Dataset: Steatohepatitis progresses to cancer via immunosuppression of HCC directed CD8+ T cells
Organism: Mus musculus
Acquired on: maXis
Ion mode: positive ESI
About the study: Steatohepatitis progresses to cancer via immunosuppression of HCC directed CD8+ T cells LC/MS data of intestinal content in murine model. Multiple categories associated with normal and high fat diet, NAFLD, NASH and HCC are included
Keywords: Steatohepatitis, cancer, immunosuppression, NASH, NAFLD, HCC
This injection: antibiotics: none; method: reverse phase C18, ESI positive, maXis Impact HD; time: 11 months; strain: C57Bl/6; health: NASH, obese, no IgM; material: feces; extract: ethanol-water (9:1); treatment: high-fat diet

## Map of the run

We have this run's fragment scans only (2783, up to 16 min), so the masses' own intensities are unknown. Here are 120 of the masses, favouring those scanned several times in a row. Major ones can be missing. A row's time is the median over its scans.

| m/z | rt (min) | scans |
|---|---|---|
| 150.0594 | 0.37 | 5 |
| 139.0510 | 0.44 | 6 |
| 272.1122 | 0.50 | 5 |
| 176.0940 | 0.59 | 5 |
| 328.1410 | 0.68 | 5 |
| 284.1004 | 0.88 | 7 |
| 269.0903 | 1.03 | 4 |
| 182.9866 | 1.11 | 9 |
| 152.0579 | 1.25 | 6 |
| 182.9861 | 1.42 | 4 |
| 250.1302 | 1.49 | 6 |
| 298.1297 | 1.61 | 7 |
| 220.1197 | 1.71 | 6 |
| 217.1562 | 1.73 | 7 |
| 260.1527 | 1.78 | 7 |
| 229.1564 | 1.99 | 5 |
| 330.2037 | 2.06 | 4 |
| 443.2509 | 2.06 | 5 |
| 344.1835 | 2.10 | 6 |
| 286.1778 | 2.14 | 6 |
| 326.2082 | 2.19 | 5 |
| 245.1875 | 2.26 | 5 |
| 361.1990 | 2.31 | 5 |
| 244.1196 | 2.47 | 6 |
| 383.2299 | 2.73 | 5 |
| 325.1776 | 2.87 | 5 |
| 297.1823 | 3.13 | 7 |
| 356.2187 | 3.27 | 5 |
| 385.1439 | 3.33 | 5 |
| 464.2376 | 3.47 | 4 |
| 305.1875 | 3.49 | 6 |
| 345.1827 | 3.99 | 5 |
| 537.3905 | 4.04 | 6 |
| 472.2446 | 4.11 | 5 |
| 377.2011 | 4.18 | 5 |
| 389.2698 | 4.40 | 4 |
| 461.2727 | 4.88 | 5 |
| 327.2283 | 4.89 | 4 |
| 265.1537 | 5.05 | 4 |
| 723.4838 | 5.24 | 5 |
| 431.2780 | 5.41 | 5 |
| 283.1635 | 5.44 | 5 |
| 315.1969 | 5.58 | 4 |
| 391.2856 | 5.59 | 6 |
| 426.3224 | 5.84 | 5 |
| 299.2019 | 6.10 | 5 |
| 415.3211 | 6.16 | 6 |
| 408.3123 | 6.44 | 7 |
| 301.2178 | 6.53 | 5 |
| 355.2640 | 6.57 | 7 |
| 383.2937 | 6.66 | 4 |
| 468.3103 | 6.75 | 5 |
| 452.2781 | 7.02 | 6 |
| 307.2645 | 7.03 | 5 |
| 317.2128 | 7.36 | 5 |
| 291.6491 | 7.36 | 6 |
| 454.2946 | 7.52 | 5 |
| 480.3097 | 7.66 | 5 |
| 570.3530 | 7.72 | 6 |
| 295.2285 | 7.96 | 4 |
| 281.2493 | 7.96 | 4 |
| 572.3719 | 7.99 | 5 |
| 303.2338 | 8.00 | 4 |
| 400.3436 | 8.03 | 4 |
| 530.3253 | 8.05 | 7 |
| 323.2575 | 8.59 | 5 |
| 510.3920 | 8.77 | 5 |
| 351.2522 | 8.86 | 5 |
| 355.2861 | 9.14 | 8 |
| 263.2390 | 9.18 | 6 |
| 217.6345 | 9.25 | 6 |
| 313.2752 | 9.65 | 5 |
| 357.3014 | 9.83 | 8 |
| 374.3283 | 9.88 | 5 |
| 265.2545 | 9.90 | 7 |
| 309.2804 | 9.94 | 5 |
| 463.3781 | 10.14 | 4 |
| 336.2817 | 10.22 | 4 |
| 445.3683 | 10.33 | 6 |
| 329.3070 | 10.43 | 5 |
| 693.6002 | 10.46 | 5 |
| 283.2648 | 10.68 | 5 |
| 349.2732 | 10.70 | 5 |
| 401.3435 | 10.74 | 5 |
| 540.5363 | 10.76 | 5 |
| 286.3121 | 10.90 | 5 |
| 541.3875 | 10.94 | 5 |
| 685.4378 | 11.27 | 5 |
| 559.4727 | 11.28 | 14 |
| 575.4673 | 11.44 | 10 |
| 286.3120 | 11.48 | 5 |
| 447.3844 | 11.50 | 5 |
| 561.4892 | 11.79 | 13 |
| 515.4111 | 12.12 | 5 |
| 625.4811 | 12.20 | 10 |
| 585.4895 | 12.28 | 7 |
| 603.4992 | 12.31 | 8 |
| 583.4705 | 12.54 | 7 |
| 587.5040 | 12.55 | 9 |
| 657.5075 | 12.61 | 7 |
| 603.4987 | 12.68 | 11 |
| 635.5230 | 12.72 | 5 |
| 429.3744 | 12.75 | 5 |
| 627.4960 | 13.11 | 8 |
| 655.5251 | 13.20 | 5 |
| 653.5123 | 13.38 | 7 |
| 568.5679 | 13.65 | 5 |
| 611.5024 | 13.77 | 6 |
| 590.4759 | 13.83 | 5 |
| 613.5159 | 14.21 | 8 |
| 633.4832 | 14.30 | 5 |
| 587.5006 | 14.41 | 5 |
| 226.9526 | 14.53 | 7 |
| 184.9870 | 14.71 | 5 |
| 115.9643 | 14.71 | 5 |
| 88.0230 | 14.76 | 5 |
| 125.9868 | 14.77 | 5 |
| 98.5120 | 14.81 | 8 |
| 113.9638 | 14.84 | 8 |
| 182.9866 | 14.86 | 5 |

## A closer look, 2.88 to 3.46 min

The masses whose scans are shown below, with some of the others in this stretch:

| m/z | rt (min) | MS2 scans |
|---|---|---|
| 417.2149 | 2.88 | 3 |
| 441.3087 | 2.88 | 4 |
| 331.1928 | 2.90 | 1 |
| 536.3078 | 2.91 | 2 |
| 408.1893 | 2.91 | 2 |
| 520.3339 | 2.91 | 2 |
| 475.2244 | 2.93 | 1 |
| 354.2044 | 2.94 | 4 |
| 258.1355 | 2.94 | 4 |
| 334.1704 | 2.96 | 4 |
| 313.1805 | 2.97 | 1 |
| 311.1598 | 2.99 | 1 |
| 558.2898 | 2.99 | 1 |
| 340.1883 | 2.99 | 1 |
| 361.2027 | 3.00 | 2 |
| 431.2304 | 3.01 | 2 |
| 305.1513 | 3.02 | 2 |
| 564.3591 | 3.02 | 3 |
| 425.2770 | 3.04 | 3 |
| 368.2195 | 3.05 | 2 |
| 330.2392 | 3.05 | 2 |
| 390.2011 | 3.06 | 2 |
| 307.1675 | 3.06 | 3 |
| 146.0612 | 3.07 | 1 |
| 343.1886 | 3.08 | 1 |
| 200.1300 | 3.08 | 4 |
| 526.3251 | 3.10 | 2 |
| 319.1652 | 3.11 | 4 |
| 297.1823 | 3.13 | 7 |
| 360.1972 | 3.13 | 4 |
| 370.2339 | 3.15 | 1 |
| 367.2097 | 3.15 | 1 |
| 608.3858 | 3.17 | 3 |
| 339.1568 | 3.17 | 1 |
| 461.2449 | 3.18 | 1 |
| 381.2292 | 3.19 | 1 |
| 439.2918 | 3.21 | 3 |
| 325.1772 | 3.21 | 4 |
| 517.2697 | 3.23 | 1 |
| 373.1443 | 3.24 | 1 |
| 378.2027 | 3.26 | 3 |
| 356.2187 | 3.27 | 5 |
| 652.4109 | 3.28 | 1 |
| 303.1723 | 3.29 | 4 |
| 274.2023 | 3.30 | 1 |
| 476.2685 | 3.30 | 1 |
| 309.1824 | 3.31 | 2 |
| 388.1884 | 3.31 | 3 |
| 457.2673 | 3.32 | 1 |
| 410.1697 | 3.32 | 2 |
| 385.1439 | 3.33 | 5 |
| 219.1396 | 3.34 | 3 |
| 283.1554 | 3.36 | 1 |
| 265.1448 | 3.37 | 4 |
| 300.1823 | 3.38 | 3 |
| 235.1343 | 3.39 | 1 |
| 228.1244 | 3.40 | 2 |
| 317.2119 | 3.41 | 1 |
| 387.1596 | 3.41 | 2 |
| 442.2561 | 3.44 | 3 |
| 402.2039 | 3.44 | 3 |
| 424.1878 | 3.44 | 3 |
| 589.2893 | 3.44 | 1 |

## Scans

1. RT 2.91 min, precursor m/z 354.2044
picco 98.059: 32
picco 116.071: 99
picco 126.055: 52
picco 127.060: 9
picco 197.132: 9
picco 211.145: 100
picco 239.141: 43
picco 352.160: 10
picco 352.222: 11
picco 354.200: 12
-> Fragment formulas: 239.141 C12H19N2O3+, 211.145 C11H19N2O2+, 197.132 C15H17+, 126.055 C6H8NO2+, 116.071 C5H10NO2+, 98.059 C5H8NO+. C17H28N3O5+; most likely C17H27N3O5 as [M+H]+. No structure assigned. Class: Carboxylic acids and derivatives.
Ranked candidates for C17H27N3O5 [M+H]+: CCC(C)C(NC(=O)C1CCCN1C=O)C(=O)N1CCCC1C(=O)O (in silico), p=0.12 | CC(C)CC(NC(=O)C1CCCN1C=O)C(=O)N1CCCC1C(=O)O (in silico), p=0.06 | not listed, p=0.82

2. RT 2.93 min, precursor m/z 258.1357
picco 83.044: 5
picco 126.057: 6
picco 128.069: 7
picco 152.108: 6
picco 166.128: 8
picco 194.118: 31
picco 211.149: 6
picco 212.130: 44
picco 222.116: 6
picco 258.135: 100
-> Neutral losses: 2 H2O to 222.116, CH2O2 to 212.130, CH2O2 + H2O to 194.118. Assigned product ions: 212.130 C11H18NO3+, 194.118 C11H16NO2+. Tentative composition C12H20NO5+.

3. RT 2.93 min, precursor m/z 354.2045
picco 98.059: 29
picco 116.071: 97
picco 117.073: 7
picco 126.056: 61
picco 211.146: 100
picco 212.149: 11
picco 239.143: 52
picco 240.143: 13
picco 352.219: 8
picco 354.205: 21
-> Fragment formulas: 211.146 C11H19N2O2+, 126.056 C6H8NO2+, 116.071 C5H10NO2+. C17H28N3O5+; most likely C17H27N3O5 as [M+H]+. No structure assigned.
Ranked candidates for C17H27N3O5 [M+H]+: CCC(C)C(NC(=O)C1CCCN1C=O)C(=O)N1CCCC1C(=O)O (in silico), p=0.12 | CC(C)CC(NC(=O)C1CCCN1C=O)C(=O)N1CCCC1C(=O)O (in silico), p=0.06 | not listed, p=0.82

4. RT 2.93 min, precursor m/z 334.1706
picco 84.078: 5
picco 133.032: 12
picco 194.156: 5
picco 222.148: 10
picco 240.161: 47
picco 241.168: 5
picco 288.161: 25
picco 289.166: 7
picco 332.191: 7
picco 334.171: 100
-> C15H28NO5S+; most likely C15H27NO5S as [M+H]+. No structure assigned. This scan alone may not settle the call.
Ranked candidates for C15H27NO5S [M+H]+: CSCCC(NC(=O)CCCCCCCCC(=O)O)C(=O)O (in silico), p=0.12 | not listed, p=0.88

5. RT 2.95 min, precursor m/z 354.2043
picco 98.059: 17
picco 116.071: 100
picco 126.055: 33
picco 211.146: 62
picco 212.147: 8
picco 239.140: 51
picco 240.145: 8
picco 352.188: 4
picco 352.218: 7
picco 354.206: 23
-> C17H28N3O5+; most likely C17H27N3O5 as [M+H]+. No structure assigned.
Ranked candidates for C17H27N3O5 [M+H]+: CCC(C)C(NC(=O)C1CCCN1C=O)C(=O)N1CCCC1C(=O)O (in silico), p=0.12 | CC(C)CC(NC(=O)C1CCCN1C=O)C(=O)N1CCCC1C(=O)O (in silico), p=0.06 | not listed, p=0.82

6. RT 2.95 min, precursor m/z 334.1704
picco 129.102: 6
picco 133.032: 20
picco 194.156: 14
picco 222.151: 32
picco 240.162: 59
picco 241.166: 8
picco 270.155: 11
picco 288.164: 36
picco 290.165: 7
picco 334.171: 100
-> Neutral losses: CH2O2 to 288.164, CH2O2 + H2O to 270.155. C15H28NO5S+; most likely C15H27NO5S as [M+H]+. No structure assigned. Class: Carboxylic acids and derivatives. This scan alone may not settle the call.
Ranked candidates for C15H27NO5S [M+H]+: CSCCC(NC(=O)CCCCCCCCC(=O)O)C(=O)O (in silico), p=0.13 | not listed, p=0.87

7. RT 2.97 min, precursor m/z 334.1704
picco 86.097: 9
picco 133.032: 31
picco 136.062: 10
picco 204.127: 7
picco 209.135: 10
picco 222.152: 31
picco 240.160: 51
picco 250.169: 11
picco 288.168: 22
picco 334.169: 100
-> C15H28NO5S+; most likely C15H27NO5S as [M+H]+. No structure assigned. This scan alone may not settle the call.
Ranked candidates for C15H27NO5S [M+H]+: CSCCC(NC(=O)CCCCCCCCC(=O)O)C(=O)O (in silico), p=0.13 | not listed, p=0.87

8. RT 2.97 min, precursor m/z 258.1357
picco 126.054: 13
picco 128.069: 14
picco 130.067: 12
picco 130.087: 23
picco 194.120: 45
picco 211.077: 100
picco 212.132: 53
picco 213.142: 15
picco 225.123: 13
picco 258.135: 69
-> Neutral losses: CH2O2 to 212.132, CH2O2 + H2O to 194.120. Tentative composition C12H20NO5+. This scan alone may not settle the call.

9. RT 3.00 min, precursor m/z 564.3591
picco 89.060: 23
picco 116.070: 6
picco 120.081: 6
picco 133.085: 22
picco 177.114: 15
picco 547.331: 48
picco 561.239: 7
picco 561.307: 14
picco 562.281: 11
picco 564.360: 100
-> Neutral losses: NH3 to 547.331. Fragment formulas: 547.331 C24H51O13+, 177.114 C8H17O4+, 133.085 C6H13O3+, 89.060 C4H9O2+. Likely dodecaethylene glycol, OCCOCCOCCOCCOCCOCCOCCOCCOCCOCCOCCOCCO (C24H50O13, [M+NH4]+).
Ranked candidates for C24H50O13 [M+NH4]+: dodecaethylene glycol, OCCOCCOCCOCCOCCOCCOCCOCCOCCOCCOCCOCCO, p=0.83 | not listed, p=0.17

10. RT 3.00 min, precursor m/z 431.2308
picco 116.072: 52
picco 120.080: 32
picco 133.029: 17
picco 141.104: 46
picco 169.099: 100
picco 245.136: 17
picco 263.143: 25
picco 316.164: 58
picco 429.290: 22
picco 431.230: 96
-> C22H31N4O5+; most likely C22H30N4O5 as [M+H]+. No structure assigned. Class: Polypeptides. This scan alone may not settle the call.
Ranked candidates for C22H30N4O5 [M+H]+: CC(N)C(=O)N1CCCC1C(=O)NC(Cc1ccccc1)C(=O)N1CCCC1C(=O)O (in silico), p=0.07 | CC(NC(=O)C1CCCN1)C(=O)NC(Cc1ccccc1)C(=O)N1CCCC1C(=O)O (in silico), p=0.03 | not listed, p=0.90

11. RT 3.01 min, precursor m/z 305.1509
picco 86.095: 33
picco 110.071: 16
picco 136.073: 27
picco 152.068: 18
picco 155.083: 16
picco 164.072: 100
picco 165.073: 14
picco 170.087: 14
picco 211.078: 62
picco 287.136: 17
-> Fragments: 164.072 C9H10NO2+, 155.083 C7H11N2O2+. Tentative composition C16H21N2O4+.

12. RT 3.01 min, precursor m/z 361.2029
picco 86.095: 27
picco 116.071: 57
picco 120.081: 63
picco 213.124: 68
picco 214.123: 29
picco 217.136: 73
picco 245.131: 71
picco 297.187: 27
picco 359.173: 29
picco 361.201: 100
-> Neutral losses: CH2O2 + H2O to 297.187. Small ions: 116.071 C5H10NO2+.

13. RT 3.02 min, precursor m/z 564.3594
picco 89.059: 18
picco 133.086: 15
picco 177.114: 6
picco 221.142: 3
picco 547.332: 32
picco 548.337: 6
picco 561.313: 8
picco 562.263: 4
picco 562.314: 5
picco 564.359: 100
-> Neutral losses: NH3 to 547.332. Likely dodecaethylene glycol, OCCOCCOCCOCCOCCOCCOCCOCCOCCOCCOCCOCCO (C24H50O13, [M+NH4]+).
Ranked candidates for C24H50O13 [M+NH4]+: dodecaethylene glycol, OCCOCCOCCOCCOCCOCCOCCOCCOCCOCCOCCOCCO, p=0.83 | not listed, p=0.17

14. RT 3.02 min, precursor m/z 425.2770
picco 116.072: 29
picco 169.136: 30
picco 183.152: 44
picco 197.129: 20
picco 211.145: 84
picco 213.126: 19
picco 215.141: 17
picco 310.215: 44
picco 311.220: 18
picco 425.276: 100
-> Fragments: 310.215 C16H28N3O3+, 215.141 C10H19N2O3+, 211.145 C11H19N2O2+, 197.129 C10H17N2O2+, 116.072 C5H10NO2+. C21H37N4O5+; most likely C21H36N4O5 as [M+H]+. No structure assigned.
Ranked candidates for C21H36N4O5 [M+H]+: CC(C)CC(N)C(=O)N1CCCC1C(=O)NC(C(=O)N1CCCC1C(=O)O)C(C)C (in silico), p=0.07 | CCC(C)C(N)C(=O)N1CCCC1C(=O)NC(C(=O)N1CCCC1C(=O)O)C(C)C (in silico), p=0.05 | not listed, p=0.88

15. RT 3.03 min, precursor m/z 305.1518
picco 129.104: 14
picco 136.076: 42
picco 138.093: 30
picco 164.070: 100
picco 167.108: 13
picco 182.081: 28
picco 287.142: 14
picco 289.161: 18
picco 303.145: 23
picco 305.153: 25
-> Neutral losses: H2O to 287.142. Small ions: 138.093 C8H12NO+. Formula candidates: C16H21N2O4+, score 0.28; C13H25N2O4S+, score 0.17.

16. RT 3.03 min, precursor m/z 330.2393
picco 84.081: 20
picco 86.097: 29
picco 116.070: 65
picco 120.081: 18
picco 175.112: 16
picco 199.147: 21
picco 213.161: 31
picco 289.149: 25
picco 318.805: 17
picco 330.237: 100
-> Formula candidates: C16H32N3O4+, score 0.88. Top candidate: [M+H]+ of C16H31N3O4. Assuming C16H32N3O4+: assigned product ions: 213.161 C11H21N2O2+, 199.147 C10H19N2O2+, 120.081 C8H10N+, 116.070 C5H10NO2+, 86.097 C5H12N+, 84.081 C5H10N+.

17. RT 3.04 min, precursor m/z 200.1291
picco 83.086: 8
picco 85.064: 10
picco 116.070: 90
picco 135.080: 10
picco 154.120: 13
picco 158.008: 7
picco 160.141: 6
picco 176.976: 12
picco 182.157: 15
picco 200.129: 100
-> Assigned ions: 135.080 C9H11O+, 116.070 C5H10NO2+, 85.064 C5H9O+. C10H18NO3+; most likely C10H17NO3 as [M+H]+. No structure assigned.
Ranked candidates for C10H17NO3 [M+H]+: 1-(oxan-4-yl)pyrrolidine-2-carboxylic acid, O=C(O)C1CCCN1C1CCOCC1, p=0.13 | not listed, p=0.87

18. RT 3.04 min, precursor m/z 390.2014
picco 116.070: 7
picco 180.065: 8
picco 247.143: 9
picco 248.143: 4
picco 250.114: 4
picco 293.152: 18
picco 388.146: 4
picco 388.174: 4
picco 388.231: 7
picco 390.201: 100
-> Tentative composition C18H29N3NaO5+. This ion alone may not settle the call.

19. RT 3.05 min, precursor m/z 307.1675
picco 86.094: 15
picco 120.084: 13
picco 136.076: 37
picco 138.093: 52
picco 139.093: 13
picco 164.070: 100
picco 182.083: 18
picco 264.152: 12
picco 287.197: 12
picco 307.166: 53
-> Tentative composition C16H23N2O4+. This scan alone may not settle the call.

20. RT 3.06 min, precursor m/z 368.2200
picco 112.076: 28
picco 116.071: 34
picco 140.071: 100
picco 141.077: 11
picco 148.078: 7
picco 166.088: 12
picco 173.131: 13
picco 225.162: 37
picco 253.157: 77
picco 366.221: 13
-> Peaks explained: 253.157 C13H21N2O3+, 225.162 C12H21N2O2+, 140.071 C7H10NO2+, 116.071 C5H10NO2+. C18H30N3O5+; most likely C18H29N3O5 as [M+H]+. No structure assigned. Class: Polypeptides.
Ranked candidates for C18H29N3O5 [M+H]+: CCC(C)C(NC(=O)C1CCCN1C(C)=O)C(=O)N1CCCC1C(=O)O (in silico), p=0.09 | CC(=O)N1CCCC1C(=O)NC(CC(C)C)C(=O)N1CCCC1C(=O)O (in silico), p=0.08 | not listed, p=0.83

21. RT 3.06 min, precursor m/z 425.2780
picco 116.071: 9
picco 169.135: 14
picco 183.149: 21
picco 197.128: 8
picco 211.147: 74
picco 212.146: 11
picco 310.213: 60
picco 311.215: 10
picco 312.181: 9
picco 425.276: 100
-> Assigned ions: 312.181 C16H26NO5+, 310.213 C16H28N3O3+, 212.146 C15H18N+, 211.147 C11H19N2O2+, 183.149 C10H19N2O+, 169.135 C9H17N2O+. C21H37N4O5+; most likely C21H36N4O5 as [M+H]+. No structure assigned.
Ranked candidates for C21H36N4O5 [M+H]+: CC(C)CC(N)C(=O)N1CCCC1C(=O)NC(C(=O)N1CCCC1C(=O)O)C(C)C (in silico), p=0.07 | CCC(C)C(N)C(=O)N1CCCC1C(=O)NC(C(=O)N1CCCC1C(=O)O)C(C)C (in silico), p=0.05 | not listed, p=0.88

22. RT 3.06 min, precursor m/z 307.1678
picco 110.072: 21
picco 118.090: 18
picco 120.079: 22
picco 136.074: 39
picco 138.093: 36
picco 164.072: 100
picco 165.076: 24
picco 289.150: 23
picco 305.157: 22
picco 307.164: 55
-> Tentative composition C16H23N2O4+. This scan alone may not settle the call.

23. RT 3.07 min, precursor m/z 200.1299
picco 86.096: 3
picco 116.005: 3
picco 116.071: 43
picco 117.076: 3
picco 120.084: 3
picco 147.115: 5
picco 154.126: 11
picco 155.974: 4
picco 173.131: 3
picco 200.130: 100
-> Peaks explained: 116.071 C5H10NO2+, 86.096 C5H12N+. C10H18NO3+; most likely C10H17NO3 as [M+H]+. No structure assigned.

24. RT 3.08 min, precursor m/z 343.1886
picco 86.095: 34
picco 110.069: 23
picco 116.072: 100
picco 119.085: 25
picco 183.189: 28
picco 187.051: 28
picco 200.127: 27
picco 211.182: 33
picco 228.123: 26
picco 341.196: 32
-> Small ions: 116.072 C5H10NO2+.

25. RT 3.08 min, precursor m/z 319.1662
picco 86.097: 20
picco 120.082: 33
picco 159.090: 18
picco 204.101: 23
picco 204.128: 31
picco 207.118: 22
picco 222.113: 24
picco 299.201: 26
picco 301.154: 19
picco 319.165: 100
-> Neutral losses: H2O to 301.154. Tentative composition C17H23N2O4+. This scan alone may not settle the call.

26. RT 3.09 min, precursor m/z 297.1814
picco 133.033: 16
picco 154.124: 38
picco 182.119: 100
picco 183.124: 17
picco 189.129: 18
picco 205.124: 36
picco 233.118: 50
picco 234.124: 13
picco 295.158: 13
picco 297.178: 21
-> C15H25N2O4+; most likely C15H24N2O4 as [M+H]+. No structure assigned. This scan alone may not settle the call.

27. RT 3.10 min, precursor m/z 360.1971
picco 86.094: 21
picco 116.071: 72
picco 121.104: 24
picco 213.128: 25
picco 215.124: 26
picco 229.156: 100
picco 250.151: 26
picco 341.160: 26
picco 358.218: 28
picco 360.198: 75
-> C16H30N3O4S+; most likely C16H29N3O4S as [M+H]+. No structure assigned. This scan alone may not settle the call.

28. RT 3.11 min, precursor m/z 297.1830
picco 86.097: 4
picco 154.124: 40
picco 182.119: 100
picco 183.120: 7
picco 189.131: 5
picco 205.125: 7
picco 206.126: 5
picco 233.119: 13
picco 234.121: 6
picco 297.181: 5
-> Assigned ions: 182.119 C10H16NO2+, 154.124 C9H16NO+. C15H25N2O4+; most likely C15H24N2O4 as [M+H]+. No structure assigned.

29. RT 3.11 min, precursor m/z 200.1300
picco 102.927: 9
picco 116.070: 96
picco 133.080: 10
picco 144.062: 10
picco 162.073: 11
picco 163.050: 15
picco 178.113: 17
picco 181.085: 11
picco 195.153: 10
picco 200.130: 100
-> C10H18NO3+; most likely C10H17NO3 as [M+H]+. No structure assigned. This scan alone may not settle the call.
Ranked candidates for C10H17NO3 [M+H]+: 1-(2-methylbutanoyl)pyrrolidine-2-carboxylic acid, CCC(C)C(=O)N1CCCC1C(=O)O, p=0.13 | 1-(3-methylbutanoyl)pyrrolidine-2-carboxylic acid, CC(C)CC(=O)N1CCCC1C(=O)O, p=0.13 | 1-(2,2-dimethylpropanoyl)pyrrolidine-2-carboxylic acid, CC(C)(C)C(=O)N1CCCC1C(=O)O, p=0.04 | not listed, p=0.70

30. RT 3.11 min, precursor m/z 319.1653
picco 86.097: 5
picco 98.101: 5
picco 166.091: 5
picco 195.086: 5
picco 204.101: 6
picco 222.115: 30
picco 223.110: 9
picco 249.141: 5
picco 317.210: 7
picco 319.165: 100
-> Appears at about the same time as scan 26, and the two masses fit one molecule, C15H24N2O4, as [M+H]+ there and [M+Na]+ here. Going by this scan only: Tentative composition C17H23N2O4+. This scan alone may not settle the call.

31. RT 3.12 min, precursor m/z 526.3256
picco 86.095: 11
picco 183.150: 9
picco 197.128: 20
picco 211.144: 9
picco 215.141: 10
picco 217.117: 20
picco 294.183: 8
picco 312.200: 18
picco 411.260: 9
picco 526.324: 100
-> C25H44N5O7+; most likely C25H43N5O7 as [M+H]+. No structure assigned. This scan alone may not settle the call.

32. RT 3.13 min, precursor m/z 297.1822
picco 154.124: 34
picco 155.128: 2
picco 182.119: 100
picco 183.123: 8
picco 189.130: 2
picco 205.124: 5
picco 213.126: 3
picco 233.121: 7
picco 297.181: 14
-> Assigned ions: 205.124 C13H17O2+, 182.119 C10H16NO2+, 154.124 C9H16NO+. C15H25N2O4+; most likely C15H24N2O4 as [M+H]+. No structure assigned.

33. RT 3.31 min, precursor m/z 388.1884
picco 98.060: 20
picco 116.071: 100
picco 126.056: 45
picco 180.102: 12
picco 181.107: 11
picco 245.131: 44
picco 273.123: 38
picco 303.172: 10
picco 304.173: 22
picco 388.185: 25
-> Fragment formulas: 273.123 C15H17N2O3+, 245.131 C14H17N2O2+, 180.102 C10H14NO2+, 126.056 C6H8NO2+, 116.071 C5H10NO2+, 98.060 C5H8NO+. C20H26N3O5+; most likely C20H25N3O5 as [M+H]+. No structure assigned.
Ranked candidates for C20H25N3O5 [M+H]+: O=CN1CCCC1C(=O)NC(Cc1ccccc1)C(=O)N1CCCC1C(=O)O (in silico), p=0.20 | not listed, p=0.80

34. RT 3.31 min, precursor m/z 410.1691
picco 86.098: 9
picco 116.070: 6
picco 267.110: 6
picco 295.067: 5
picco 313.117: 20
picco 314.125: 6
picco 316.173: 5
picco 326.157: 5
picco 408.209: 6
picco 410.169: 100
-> Elutes with scan 33, and together they fit one molecule, C20H25N3O5, as [M+H]+ there and [M+Na]+ here. The ion is then C20H25N3NaO5+.

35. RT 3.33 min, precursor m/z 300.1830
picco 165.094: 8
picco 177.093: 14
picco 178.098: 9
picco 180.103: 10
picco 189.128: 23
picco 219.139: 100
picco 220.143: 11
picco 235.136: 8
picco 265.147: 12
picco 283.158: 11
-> Assigned ions: 265.147 C15H21O4+, 235.136 C14H19O3+, 219.139 C14H19O2+, 189.128 C13H17O+, 180.103 C10H14NO2+. C15H26NO5+; most likely C15H22O5 as [M+NH4]+. No structure assigned.

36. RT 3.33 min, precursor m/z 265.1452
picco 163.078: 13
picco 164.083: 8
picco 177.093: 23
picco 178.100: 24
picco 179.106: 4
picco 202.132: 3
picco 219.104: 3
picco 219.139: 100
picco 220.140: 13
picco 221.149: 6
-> Comes out with scan 35, and together they fit one molecule, C15H22O5, as [M+NH4]+ there and [M+H-H2O]+ here. So this ion is probably C15H21O4+.

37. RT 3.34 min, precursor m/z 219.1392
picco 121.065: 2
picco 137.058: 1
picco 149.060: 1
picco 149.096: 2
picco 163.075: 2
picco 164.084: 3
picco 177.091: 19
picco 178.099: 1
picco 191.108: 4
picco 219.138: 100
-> Assigned ions: 191.108 C12H15O2+, 177.091 C11H13O2+, 149.096 C10H13O+. Ion formula C14H19O2+; adduct and structure open.
Ranked candidates for C14H18O2 [M+H]+: 2,2,7,7-tetramethyl-3,6-dihydrofuro[3,2-g][1]benzofuran, CC1(C)Cc2ccc3c(c2O1)OC(C)(C)C3, p=0.12 | 3,8-dimethyl-2,3,4,7,8,9-hexahydropyrano[2,3-g]chromene, CC1COc2cc3c(cc2C1)OCC(C)C3, p=0.05 | 2,2-dimethyl-7-(2-methylprop-2-enoxy)-3H-1-benzofuran, C=C(C)COc1cccc2c1OC(C)(C)C2, p=0.04 | not listed, p=0.79

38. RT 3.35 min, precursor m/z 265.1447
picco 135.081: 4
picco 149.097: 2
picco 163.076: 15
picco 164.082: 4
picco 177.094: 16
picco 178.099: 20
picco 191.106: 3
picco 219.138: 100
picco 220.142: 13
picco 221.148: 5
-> Elutes with scan 35, and the two masses fit one molecule, C15H22O5, as [M+NH4]+ there and [M+H-H2O]+ here. That would make the ion C15H21O4+.

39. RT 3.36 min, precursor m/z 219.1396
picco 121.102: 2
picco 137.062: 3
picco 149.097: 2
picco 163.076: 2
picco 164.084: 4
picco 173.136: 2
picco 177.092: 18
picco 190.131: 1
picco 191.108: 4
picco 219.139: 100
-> Ion formula C14H19O2+; adduct and structure open.
Ranked candidates for C14H18O2 [M+H]+: 2,2,7,7-tetramethyl-3,6-dihydrofuro[3,2-g][1]benzofuran, CC1(C)Cc2ccc3c(c2O1)OC(C)(C)C3, p=0.11 | 3,8-dimethyl-2,3,4,7,8,9-hexahydropyrano[2,3-g]chromene, CC1COc2cc3c(cc2C1)OCC(C)C3, p=0.05 | 2,2-dimethyl-7-(2-methylprop-2-enoxy)-3H-1-benzofuran, C=C(C)COc1cccc2c1OC(C)(C)C2, p=0.04 | not listed, p=0.80

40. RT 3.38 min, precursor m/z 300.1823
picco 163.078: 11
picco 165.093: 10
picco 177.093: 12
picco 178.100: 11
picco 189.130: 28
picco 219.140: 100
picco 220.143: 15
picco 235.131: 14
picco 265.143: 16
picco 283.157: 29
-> Fragments: 283.157 C15H23O5+, 265.143 C15H21O4+, 219.140 C14H19O2+, 165.093 C10H13O2+. C15H26NO5+; most likely C15H22O5 as [M+NH4]+. No structure assigned.

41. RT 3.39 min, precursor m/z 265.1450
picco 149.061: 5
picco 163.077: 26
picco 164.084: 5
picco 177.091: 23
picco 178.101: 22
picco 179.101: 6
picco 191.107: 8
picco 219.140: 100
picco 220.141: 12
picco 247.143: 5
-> Elutes with scan 35, and together they fit one molecule, C15H22O5, as [M+NH4]+ there and [M+H-H2O]+ here. So this ion is probably C15H21O4+.

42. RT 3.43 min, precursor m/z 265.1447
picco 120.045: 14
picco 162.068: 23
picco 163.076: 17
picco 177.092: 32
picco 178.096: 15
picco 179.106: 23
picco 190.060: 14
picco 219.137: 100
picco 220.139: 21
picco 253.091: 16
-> Elutes with scan 35, and together they fit one molecule, C15H22O5, as [M+NH4]+ there and [M+H-H2O]+ here. So this ion is probably C15H21O4+.

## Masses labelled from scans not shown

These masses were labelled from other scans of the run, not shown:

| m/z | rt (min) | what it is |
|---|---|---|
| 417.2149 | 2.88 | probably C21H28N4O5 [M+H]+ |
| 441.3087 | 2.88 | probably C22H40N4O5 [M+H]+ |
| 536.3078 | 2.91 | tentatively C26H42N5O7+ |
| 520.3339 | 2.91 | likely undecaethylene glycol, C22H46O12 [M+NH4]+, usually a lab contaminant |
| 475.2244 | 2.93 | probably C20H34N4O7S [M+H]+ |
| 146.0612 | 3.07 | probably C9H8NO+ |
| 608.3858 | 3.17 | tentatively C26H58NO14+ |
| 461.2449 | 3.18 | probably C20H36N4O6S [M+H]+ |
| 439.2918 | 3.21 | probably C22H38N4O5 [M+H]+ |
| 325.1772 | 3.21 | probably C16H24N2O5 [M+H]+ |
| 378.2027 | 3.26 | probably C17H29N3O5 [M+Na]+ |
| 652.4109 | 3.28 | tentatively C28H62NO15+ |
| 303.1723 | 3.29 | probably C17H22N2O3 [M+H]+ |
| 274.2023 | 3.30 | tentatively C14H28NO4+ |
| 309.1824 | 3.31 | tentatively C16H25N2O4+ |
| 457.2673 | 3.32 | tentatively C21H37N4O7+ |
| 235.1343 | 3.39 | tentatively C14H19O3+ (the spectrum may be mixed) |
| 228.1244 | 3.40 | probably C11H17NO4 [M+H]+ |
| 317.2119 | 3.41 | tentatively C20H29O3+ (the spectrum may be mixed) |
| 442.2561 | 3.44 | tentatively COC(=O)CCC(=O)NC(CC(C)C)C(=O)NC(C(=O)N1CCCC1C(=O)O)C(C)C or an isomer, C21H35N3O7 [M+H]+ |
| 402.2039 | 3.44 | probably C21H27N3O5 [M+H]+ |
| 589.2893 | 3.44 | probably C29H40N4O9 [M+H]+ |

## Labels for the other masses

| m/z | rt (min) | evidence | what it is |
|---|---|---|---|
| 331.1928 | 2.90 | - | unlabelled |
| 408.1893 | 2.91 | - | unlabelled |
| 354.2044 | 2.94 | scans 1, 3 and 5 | probably C17H27N3O5 [M+H]+ |
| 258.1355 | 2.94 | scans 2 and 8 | tentatively C12H20NO5+ |
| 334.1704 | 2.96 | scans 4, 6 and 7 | probably C15H27NO5S [M+H]+ |
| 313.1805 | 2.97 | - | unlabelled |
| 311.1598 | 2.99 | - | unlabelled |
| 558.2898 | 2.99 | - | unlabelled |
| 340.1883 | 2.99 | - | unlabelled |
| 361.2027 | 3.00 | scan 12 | unlabelled |
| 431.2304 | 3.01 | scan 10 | probably C22H30N4O5 [M+H]+ |
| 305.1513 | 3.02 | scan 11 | tentatively C16H21N2O4+ |
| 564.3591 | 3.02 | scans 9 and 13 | likely dodecaethylene glycol, C24H50O13 [M+NH4]+, usually a lab contaminant |
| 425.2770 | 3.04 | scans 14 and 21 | probably C21H36N4O5 [M+H]+ |
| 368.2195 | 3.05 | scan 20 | probably C18H29N3O5 [M+H]+ |
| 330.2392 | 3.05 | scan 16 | unlabelled |
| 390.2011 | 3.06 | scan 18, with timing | probably [M+Na]+ of the molecule that gives 368.2195 (C18H29N3O5) |
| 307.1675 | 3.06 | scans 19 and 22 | tentatively C16H23N2O4+ |
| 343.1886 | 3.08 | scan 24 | unlabelled |
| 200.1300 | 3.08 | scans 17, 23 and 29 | probably C10H17NO3 [M+H]+ |
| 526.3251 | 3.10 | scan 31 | probably C25H43N5O7 [M+H]+ |
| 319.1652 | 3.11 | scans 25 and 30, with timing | tentatively C17H23N2O4+, though it may just be [M+Na]+ of the molecule that gives 297.1823 (C15H24N2O4) |
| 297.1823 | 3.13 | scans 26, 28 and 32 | probably C15H24N2O4 [M+H]+ |
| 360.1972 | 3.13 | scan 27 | probably C16H29N3O4S [M+H]+ |
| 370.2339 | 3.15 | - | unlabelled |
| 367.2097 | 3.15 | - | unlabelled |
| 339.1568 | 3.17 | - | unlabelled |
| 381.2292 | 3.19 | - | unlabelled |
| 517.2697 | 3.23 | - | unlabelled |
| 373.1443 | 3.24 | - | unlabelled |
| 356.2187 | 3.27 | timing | probably [M+H]+ of the molecule that gives 378.2027 (C17H29N3O5) |
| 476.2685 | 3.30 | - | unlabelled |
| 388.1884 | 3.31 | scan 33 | probably C20H25N3O5 [M+H]+ |
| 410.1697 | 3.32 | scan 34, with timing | probably [M+Na]+ of the molecule that gives 388.1884 (C20H25N3O5) |
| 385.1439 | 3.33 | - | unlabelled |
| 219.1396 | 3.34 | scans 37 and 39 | C14H19O2+ |
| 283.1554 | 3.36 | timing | probably [M+H]+ of the molecule that gives 300.1823 (C15H22O5) |
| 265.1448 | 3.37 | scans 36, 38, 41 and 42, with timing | probably [M+H-H2O]+ of the molecule that gives 300.1823 (C15H22O5) |
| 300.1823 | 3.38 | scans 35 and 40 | probably C15H22O5 [M+NH4]+ |
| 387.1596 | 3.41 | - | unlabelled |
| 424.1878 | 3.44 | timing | probably [M+Na]+ of the molecule that gives 402.2039 (C21H27N3O5) |

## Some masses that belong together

- At 3.05 min, 2 masses probably come from one molecule, C18H29N3O5: 368.2195 [M+H]+ and 390.2011 [M+Na]+.
- At 3.26 min, 2 masses probably come from one molecule, C17H29N3O5: 378.2027 [M+Na]+ and 356.2187 [M+H]+.
- At 3.31 min, 2 masses probably come from one molecule, C20H25N3O5: 388.1884 [M+H]+ and 410.1697 [M+Na]+.
- At 3.38 min, 3 masses probably come from one molecule, C15H22O5: 300.1823 [M+NH4]+, 283.1554 [M+H]+ and 265.1448 [M+H-H2O]+.
- At 3.44 min, 2 masses probably come from one molecule, C21H27N3O5: 402.2039 [M+H]+ and 424.1878 [M+Na]+.